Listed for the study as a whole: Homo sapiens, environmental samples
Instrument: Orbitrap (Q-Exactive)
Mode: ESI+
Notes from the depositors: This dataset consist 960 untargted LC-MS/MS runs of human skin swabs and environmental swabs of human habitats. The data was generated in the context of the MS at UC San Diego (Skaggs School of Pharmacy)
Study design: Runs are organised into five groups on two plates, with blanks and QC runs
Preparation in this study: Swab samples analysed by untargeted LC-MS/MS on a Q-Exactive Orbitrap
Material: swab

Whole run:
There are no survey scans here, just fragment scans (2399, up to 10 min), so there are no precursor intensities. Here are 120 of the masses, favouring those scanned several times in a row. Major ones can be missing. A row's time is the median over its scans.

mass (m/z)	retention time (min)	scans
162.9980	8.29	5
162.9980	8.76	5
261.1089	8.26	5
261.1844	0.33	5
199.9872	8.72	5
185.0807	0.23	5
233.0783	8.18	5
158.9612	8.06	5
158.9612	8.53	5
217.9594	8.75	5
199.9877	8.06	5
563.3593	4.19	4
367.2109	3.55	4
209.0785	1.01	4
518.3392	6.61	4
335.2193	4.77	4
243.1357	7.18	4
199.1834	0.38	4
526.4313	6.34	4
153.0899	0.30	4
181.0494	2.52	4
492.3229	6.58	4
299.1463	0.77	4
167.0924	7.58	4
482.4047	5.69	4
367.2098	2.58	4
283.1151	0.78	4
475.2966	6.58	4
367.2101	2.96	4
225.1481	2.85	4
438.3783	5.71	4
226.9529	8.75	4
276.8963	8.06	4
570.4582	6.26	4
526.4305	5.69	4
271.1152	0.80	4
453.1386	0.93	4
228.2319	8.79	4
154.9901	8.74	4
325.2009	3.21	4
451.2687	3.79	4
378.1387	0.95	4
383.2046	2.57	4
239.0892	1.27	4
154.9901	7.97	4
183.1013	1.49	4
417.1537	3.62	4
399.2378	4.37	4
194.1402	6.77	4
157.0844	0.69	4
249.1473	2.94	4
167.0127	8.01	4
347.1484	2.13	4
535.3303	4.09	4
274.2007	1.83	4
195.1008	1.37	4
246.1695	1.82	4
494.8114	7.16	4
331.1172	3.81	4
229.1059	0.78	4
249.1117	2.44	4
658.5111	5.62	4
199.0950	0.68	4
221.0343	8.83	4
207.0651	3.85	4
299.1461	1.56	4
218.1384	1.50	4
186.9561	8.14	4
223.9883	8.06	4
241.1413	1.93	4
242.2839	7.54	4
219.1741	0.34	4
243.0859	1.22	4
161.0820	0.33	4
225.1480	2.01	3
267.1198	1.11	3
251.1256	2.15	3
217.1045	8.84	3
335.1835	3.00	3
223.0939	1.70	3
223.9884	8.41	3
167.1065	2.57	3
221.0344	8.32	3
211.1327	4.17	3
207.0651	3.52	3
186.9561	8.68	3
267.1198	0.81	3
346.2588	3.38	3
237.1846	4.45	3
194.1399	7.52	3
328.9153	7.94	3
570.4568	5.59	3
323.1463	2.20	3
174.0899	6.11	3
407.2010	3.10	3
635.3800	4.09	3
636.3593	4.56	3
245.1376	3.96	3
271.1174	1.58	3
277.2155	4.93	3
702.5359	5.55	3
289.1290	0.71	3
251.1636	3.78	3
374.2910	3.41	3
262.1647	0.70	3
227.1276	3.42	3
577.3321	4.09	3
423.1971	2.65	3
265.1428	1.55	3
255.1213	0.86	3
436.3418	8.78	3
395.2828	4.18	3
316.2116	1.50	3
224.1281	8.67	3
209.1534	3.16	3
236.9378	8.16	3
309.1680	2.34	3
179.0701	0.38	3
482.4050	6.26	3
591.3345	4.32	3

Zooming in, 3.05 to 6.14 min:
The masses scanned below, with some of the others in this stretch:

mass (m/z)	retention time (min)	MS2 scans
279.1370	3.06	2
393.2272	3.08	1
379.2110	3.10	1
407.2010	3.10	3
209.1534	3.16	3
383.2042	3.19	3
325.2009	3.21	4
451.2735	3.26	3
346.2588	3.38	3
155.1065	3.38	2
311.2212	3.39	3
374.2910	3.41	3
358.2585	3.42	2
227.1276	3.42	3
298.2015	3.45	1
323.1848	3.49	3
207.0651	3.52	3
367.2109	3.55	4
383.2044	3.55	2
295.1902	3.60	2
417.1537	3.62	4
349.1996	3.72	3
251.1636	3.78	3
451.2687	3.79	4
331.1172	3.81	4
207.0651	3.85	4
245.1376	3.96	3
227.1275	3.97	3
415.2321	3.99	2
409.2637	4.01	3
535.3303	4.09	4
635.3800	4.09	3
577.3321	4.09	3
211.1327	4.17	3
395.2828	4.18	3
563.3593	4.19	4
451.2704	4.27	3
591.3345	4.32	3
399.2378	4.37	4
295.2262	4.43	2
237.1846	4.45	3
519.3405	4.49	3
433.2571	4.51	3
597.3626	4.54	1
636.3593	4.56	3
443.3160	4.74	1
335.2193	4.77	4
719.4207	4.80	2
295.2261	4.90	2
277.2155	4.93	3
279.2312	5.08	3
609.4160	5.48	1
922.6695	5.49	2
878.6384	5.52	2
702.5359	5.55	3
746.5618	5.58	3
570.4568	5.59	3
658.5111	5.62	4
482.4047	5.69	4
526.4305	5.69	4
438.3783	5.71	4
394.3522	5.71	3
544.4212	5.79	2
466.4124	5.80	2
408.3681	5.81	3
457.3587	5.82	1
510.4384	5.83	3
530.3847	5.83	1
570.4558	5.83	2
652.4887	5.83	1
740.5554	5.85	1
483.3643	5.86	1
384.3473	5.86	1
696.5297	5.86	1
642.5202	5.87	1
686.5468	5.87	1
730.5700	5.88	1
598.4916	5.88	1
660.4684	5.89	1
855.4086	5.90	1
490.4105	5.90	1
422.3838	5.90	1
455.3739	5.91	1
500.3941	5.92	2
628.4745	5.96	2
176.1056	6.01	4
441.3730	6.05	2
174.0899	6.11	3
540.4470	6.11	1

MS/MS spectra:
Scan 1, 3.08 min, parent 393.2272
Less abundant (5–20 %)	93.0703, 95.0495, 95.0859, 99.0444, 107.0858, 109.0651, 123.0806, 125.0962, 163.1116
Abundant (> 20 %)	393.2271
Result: Level 4: C22H33O6+.
Peak assignments: 93.0703: C7H9+; 95.0495: C6H7O+; 95.0859: C7H11+; 99.0444: C5H7O2+; 107.0858: C8H11+; 109.0651: C7H9O+; 163.1116: C11H15O+; 393.2271: precursor

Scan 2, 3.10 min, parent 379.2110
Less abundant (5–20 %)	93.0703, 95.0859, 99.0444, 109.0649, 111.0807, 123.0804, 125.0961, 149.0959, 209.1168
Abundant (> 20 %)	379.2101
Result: C21H31O6+; most likely C21H30O6 as [M+H]+. No structure assigned.
Peak assignments: 93.0703: C7H9+; 95.0859: C7H11+; 99.0444: C5H7O2+; 109.0649: C7H9O+; 111.0807: C7H11O+; 209.1168: C12H17O3+ loss of C9H14O3; 379.2101: precursor

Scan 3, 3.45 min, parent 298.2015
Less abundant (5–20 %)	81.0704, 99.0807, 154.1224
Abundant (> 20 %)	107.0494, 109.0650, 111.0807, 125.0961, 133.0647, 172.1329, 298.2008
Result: Ion formula probably C16H28NO4+.
Peak assignments: 81.0704: C6H9+; 99.0807: C6H11O+ loss of C10H17NO3; 107.0494: C7H7O+ loss of C9H21NO3; 109.0650: C7H9O+ loss of C9H19NO3; 111.0807: C7H11O+ loss of C9H17NO3; 133.0647: C9H9O+; 154.1224: C9H16NO+ loss of C7H12O3; 172.1329: C9H18NO2+ loss of C7H10O2; 298.2008: precursor

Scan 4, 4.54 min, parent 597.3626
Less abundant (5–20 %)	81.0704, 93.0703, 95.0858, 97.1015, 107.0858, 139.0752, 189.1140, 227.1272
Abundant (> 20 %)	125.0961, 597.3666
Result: Ion formula probably C32H53O10+. This ion alone may not settle the call.
Peak assignments: 81.0704: C6H9+; 93.0703: C7H9+; 95.0858: C7H11+; 97.1015: C7H13+; 107.0858: C8H11+; 139.0752: C8H11O2+; 227.1272: C12H19O4+; 597.3666: precursor

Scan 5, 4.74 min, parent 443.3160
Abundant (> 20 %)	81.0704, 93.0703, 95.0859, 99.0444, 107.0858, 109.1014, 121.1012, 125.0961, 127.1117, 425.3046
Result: Precursor ion composition C28H43O4+; no structure assigned.
Peak assignments: 81.0704: C6H9+; 93.0703: C7H9+; 95.0859: C7H11+; 99.0444: C5H7O2+; 107.0858: C8H11+; 109.1014: C8H13+; 127.1117: C8H15O+; 425.3046: C28H41O3+ loss of H2O

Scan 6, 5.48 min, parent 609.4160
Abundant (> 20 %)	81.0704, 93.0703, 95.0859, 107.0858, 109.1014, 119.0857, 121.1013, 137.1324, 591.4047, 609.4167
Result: Ion formula probably C38H57O6+.
Peak assignments: 81.0704: C6H9+; 93.0703: C7H9+; 95.0859: C7H11+; 107.0858: C8H11+; 109.1014: C8H13+; 119.0857: C9H11+; 137.1324: C10H17+; 591.4047: C38H55O5+ loss of H2O; 609.4167: precursor

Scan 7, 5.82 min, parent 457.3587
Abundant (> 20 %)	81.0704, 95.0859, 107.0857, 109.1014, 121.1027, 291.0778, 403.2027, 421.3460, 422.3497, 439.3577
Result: Low-mass fragments fit 109.1014 C8H13+, 107.0857 C8H11+, 95.0859 C7H11+, 81.0704 C6H9+.

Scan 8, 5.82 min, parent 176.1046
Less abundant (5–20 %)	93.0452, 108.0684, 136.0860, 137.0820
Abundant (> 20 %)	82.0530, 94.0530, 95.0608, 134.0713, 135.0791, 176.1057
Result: Low-mass fragments fit 137.0820 C6H9N4+, 134.0713 C7H8N3+.

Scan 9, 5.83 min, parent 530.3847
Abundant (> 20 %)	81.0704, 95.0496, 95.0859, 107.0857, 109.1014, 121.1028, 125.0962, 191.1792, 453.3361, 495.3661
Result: Ion formula probably C32H52NO5+.
Peak assignments: 81.0704: C6H9+; 95.0496: C6H7O+; 95.0859: C7H11+; 107.0857: C8H11+; 109.1014: C8H13+; 191.1792: C14H23+; 453.3361: C30H45O3+ loss of C2H7NO2

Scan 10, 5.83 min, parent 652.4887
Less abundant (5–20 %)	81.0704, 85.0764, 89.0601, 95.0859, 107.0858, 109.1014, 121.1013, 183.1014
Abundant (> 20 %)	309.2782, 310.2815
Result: Low-mass fragments fit 109.1014 C8H13+, 107.0858 C8H11+, 95.0859 C7H11+, 89.0601 C4H9O2+, 85.0764 C4H9N2+, 81.0704 C6H9+.

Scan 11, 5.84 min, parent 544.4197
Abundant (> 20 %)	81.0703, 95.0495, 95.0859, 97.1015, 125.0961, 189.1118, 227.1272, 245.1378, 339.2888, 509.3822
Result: Ion formula probably C30H58NO7+.
Peak assignments: 81.0703: C6H9+; 95.0495: C6H7O+; 95.0859: C7H11+; 97.1015: C7H13+; 189.1118: C9H17O4+; 227.1272: C12H19O4+; 245.1378: C12H21O5+; 339.2888: C21H39O3+; 509.3822: C30H53O6+ loss of H2O + NH3

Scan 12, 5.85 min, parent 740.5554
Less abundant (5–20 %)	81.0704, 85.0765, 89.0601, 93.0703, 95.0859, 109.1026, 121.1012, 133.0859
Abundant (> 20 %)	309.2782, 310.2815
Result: Ion formula probably C38H78NO12+. This scan alone may not settle the call.
Possible structures for C38H74O12 [M+NH4]+ (probability): CCCCCCCCC=CCCCCCCCC(=O)OCCOCCOCCOCCOCCOCCOCCOCCOCCOCCO (in silico), p=0.12; something else, p=0.88
Peak assignments: 81.0704: C6H9+; 89.0601: C4H9O2+; 93.0703: C7H9+; 95.0859: C7H11+; 309.2782: C20H37O2+

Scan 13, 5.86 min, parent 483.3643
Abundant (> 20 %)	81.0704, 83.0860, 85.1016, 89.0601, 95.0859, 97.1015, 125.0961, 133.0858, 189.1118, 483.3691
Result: Low-mass fragments fit 97.1015 C7H13+, 95.0859 C7H11+, 89.0601 C4H9O2+, 85.1016 C6H13+, 83.0860 C6H11+, 81.0704 C6H9+.

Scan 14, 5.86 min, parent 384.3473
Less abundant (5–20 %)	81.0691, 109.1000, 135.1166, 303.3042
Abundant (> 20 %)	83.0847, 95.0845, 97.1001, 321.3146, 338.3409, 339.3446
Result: C23H46NO3+; most likely C23H45NO3 as [M+H]+. No structure assigned. This scan alone may not settle the call.
Possible structures for C23H45NO3 [M+H]+ (probability): 23-amino-23-oxotricosanoic acid, NC(=O)CCCCCCCCCCCCCCCCCCCCCC(=O)O, p=0.13; something else, p=0.87
Peak assignments: 81.0691: C6H9+; 83.0847: C6H11+; 135.1166: C10H15+; 303.3042: C22H39+; 321.3146: C22H41O+ loss of CH5NO2; 338.3409: C22H44NO+ loss of CH2O2

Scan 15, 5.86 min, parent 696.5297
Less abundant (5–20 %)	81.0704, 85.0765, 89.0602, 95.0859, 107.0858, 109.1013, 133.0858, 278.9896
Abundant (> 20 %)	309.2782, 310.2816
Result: Low-mass fragments fit 109.1013 C8H13+, 107.0858 C8H11+, 95.0859 C7H11+, 89.0602 C4H9O2+, 85.0765 C4H9N2+, 81.0704 C6H9+.

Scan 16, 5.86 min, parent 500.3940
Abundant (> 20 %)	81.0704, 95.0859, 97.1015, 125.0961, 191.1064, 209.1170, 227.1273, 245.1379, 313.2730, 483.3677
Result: Ion formula probably C28H54NO6+. This scan alone may not settle the call.
Peak assignments: 81.0704: C6H9+; 95.0859: C7H11+; 97.1015: C7H13+; 191.1064: C12H15O2+; 209.1170: C12H17O3+; 227.1273: C12H19O4+; 245.1379: C12H21O5+; 313.2730: C19H37O3+ loss of C9H17NO3; 483.3677: C28H51O6+ loss of NH3

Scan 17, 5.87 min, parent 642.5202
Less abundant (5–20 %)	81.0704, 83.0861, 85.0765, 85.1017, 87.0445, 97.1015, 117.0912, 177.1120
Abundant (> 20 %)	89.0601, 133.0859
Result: Low-mass fragments fit 117.0912 C6H13O2+, 97.1015 C7H13+, 89.0601 C4H9O2+, 87.0445 C4H7O2+, 85.1017 C6H13+, 85.0765 C4H9N2+, 83.0861 C6H11+, 81.0704 C6H9+.

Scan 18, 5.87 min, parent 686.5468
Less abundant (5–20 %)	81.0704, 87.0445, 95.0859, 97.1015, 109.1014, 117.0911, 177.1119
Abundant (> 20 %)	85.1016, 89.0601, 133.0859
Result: Low-mass fragments fit 117.0911 C6H13O2+, 109.1014 C8H13+, 97.1015 C7H13+, 95.0859 C7H11+, 89.0601 C4H9O2+, 87.0445 C4H7O2+, 85.1016 C6H13+, 81.0704 C6H9+.

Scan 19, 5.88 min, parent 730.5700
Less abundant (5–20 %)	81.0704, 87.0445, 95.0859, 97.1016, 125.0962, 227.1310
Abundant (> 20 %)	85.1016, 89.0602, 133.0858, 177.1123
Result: Low-mass fragments fit 97.1016 C7H13+, 95.0859 C7H11+, 89.0602 C4H9O2+, 87.0445 C4H7O2+, 85.1016 C6H13+, 81.0704 C6H9+.

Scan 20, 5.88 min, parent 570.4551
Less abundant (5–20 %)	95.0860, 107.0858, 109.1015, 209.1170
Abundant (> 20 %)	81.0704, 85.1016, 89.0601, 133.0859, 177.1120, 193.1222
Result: C29H64NO9+; most likely C29H60O9 as [M+NH4]+. No structure assigned.
Possible structures for C29H60O9 [M+NH4]+ (probability): CCCCCCCCCCCCCOCCOCCOCCOCCOCCOCCOCCOCCO, p=0.18; something else, p=0.82
Peak assignments: 81.0704: C6H9+; 85.1016: C6H13+; 89.0601: C4H9O2+; 95.0860: C7H11+; 107.0858: C8H11+; 109.1015: C8H13+; 177.1120: C8H17O4+; 193.1222: C12H17O2+; 209.1170: C12H17O3+

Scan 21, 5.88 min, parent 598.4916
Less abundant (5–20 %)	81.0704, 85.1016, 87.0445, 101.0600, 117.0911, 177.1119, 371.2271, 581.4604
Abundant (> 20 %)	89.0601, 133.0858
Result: [M+NH4]+ of C31H64O9; a weak lead is CCCCCCCCCCCCCCCOCCOCCOCCOCCOCCOCCOCCOCCO or something close to it. Class: Organooxygen compounds.
Peak assignments: 81.0704: C6H9+; 85.1016: C6H13+; 87.0445: C4H7O2+; 101.0600: C5H9O2+; 117.0911: C6H13O2+; 371.2271: C16H35O9+; 581.4604: C31H65O9+ loss of NH3

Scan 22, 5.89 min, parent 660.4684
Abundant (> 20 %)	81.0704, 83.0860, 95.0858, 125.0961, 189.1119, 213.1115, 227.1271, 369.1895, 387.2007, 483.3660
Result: Ion formula probably C35H66NO10+. Class: Glycerolipids. This scan alone may not settle the call.
Peak assignments: 81.0704: C6H9+; 83.0860: C6H11+; 95.0858: C7H11+; 189.1119: C9H17O4+; 213.1115: C11H17O4+; 227.1271: C12H19O4+; 387.2007: C19H31O8+; 483.3660: C28H51O6+ loss of C7H15NO4

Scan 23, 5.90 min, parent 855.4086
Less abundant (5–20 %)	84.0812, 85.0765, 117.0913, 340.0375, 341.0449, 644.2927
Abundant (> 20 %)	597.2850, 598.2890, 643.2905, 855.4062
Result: Low-mass fragments fit 117.0913 C6H13O2+, 85.0765 C4H9N2+, 84.0812 C5H10N+.

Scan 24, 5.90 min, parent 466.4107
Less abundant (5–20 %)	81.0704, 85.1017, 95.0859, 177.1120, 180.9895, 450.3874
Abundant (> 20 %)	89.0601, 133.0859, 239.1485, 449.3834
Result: [M+NH4]+ of C25H52O6; a weak lead is CCCCCCCCCCCCCCCOCCOCCOCCOCCOCCO or something close to it.
Peak assignments: 81.0704: C6H9+; 85.1017: C6H13+; 95.0859: C7H11+; 239.1485: C10H23O6+; 449.3834: C25H53O6+ loss of NH3

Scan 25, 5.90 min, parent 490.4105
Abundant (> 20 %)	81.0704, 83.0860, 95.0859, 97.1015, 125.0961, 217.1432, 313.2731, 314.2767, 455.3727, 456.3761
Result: Ion formula probably C27H56NO6+.
Peak assignments: 81.0704: C6H9+; 83.0860: C6H11+; 95.0859: C7H11+; 97.1015: C7H13+; 217.1432: C11H21O4+; 313.2731: C19H37O3+ loss of C8H19NO3; 455.3727: C27H51O5+ loss of H2O + NH3

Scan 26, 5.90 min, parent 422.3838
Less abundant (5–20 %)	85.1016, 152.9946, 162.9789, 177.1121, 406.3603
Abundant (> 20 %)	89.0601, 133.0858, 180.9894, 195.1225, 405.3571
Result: [M+NH4]+ of C23H48O5; a weak lead is 2-[2-[2-(2-pentadecoxyethoxy)ethoxy]ethoxy]ethanol, CCCCCCCCCCCCCCCOCCOCCOCCOCCO or something close to it.
Possible structures for C23H48O5 [M+NH4]+ (probability): 2-[2-[2-(2-pentadecoxyethoxy)ethoxy]ethoxy]ethanol, CCCCCCCCCCCCCCCOCCOCCOCCOCCO, p=0.42; something else, p=0.58
Peak assignments: 85.1016: C6H13+; 195.1225: C8H19O5+; 405.3571: C23H49O5+ loss of NH3

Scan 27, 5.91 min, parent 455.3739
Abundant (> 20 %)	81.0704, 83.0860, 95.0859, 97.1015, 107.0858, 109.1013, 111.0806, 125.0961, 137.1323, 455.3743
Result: Ion formula probably C27H51O5+. This ion alone may not settle the call.
Peak assignments: 81.0704: C6H9+; 83.0860: C6H11+; 95.0859: C7H11+; 97.1015: C7H13+; 107.0858: C8H11+; 109.1013: C8H13+; 111.0806: C7H11O+; 137.1323: C10H17+; 455.3743: precursor

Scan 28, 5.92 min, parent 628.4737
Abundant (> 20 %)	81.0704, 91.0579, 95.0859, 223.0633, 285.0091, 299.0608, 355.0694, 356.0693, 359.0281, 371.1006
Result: Low-mass fragments fit 95.0859 C7H11+, 81.0704 C6H9+.

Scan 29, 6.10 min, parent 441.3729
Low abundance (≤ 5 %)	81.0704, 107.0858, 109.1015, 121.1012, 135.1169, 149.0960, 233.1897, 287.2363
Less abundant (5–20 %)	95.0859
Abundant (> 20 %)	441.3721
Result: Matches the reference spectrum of 11-oxo-alpha-amyrin. Formula C30H48O2, ion [M+H]+, structure CC1CCC2(C)CCC3(C)C(=CC(=O)C4C5(C)CCC(O)C(C)(C)C5CCC43C)C2C1C.
Peak assignments: 81.0704: C6H9+; 95.0859: C7H11+; 107.0858: C8H11+; 109.1015: C8H13+; 135.1169: C10H15+; 233.1897: C16H25O+; 287.2363: C20H31O+ loss of C10H18O; 441.3721: precursor

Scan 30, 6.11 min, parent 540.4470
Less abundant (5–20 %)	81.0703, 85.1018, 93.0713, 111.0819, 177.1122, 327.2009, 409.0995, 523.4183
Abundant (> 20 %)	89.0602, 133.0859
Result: C28H62NO8+; most likely C28H58O8 as [M+NH4]+. No structure assigned.
Possible structures for C28H58O8 [M+NH4]+ (probability): CCCCCCCCCCCCCCOCCOCCOCCOCCOCCOCCOCCO, p=0.52; something else, p=0.48
Peak assignments: 81.0703: C6H9+; 85.1018: C6H13+; 327.2009: C14H31O8+; 523.4183: C28H59O8+ loss of NH3

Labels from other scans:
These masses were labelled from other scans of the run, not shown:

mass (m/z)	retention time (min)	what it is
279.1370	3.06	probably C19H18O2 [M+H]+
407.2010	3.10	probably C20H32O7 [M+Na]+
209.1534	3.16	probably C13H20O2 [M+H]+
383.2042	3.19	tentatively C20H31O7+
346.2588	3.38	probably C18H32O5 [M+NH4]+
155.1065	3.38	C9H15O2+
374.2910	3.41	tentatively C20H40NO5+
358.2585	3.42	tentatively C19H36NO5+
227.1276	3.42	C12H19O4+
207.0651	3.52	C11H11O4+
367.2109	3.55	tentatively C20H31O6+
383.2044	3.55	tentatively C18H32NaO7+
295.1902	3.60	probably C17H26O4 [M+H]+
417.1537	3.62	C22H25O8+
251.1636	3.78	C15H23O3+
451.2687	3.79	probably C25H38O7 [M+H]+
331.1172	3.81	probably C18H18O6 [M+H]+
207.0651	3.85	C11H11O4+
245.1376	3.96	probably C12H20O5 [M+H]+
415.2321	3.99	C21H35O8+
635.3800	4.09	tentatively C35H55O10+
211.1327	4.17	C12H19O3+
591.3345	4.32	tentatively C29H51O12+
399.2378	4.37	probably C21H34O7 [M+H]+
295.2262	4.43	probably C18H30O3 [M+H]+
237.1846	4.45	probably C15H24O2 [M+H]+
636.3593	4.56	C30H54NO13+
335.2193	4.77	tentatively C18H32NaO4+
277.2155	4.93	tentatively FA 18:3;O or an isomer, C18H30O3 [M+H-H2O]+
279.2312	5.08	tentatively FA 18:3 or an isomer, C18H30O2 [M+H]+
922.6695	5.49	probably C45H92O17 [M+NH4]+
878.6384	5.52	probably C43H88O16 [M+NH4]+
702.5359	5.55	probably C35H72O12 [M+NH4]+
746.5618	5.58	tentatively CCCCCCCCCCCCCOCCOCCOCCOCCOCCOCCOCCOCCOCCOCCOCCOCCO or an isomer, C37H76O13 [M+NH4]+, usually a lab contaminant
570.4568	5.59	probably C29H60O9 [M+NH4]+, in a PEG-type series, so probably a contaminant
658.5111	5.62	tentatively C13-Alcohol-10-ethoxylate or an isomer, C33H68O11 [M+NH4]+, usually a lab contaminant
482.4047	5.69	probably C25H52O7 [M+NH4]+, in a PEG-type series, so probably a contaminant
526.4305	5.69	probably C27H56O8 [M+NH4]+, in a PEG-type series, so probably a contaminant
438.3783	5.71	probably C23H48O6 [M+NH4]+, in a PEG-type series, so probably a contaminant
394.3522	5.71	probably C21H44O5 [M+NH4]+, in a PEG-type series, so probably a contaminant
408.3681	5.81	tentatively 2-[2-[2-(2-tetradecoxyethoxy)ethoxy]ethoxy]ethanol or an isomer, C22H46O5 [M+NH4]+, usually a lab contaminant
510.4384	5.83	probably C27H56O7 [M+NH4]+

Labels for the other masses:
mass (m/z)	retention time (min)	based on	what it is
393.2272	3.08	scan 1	C22H33O6+
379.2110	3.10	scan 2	probably C21H30O6 [M+H]+
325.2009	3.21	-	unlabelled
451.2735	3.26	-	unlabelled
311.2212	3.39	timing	probably [M+H-H2O]+ of the molecule that gives 346.2588 (C18H32O5)
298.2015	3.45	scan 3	tentatively C16H28NO4+
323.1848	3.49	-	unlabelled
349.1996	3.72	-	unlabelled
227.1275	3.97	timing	probably [M+H-H2O]+ of the molecule that gives 245.1376 (C12H20O5)
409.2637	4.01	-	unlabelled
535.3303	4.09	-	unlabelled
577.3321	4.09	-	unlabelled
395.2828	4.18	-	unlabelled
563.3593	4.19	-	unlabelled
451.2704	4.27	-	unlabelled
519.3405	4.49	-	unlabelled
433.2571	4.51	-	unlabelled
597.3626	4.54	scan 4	tentatively C32H53O10+
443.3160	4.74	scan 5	C28H43O4+
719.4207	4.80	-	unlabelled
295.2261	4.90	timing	probably [M+H]+ of the molecule that gives 277.2155 (tentatively FA 18:3;O or an isomer)
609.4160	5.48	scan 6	tentatively C38H57O6+
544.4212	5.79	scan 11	tentatively C30H58NO7+
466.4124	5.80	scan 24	tentatively CCCCCCCCCCCCCCCOCCOCCOCCOCCOCCO or an isomer, C25H52O6 [M+NH4]+, usually a lab contaminant
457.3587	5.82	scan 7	unlabelled
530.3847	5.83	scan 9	tentatively C32H52NO5+
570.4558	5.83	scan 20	probably C29H60O9 [M+NH4]+, in a PEG-type series, so probably a contaminant
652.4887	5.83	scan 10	unlabelled
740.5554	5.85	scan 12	tentatively C38H78NO12+
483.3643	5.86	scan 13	unlabelled
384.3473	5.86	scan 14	probably C23H45NO3 [M+H]+
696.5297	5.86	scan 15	unlabelled
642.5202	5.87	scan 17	unlabelled
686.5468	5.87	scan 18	unlabelled
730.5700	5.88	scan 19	unlabelled
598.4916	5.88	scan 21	tentatively CCCCCCCCCCCCCCCOCCOCCOCCOCCOCCOCCOCCOCCO or an isomer, C31H64O9 [M+NH4]+, usually a lab contaminant
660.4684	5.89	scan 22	tentatively C35H66NO10+
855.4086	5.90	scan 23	unlabelled
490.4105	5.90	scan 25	tentatively C27H56NO6+
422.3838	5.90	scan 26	tentatively 2-[2-[2-(2-pentadecoxyethoxy)ethoxy]ethoxy]ethanol or an isomer, C23H48O5 [M+NH4]+, usually a lab contaminant
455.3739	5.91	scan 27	tentatively C27H51O5+
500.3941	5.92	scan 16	tentatively C28H54NO6+
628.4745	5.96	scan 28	unlabelled
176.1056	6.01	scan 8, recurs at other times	unlabelled (perhaps background, or a peak's tail)
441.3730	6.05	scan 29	putatively 11-oxo-alpha-amyrin, C30H48O2 [M+H]+
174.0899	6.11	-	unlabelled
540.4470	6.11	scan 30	probably C28H58O8 [M+NH4]+

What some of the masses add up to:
- At 3.38 min, 2 masses probably come from one molecule, C18H32O5: 346.2588 [M+NH4]+ and 311.2212 [M+H-H2O]+.
- At 3.96 min, 2 masses probably come from one molecule, C12H20O5: 245.1376 [M+H]+ and 227.1275 [M+H-H2O]+.
- At 4.93 min, 2 masses probably come from one molecule, tentatively FA 18:3;O or an isomer (C18H30O3): 277.2155 [M+H-H2O]+ and 295.2261 [M+H]+.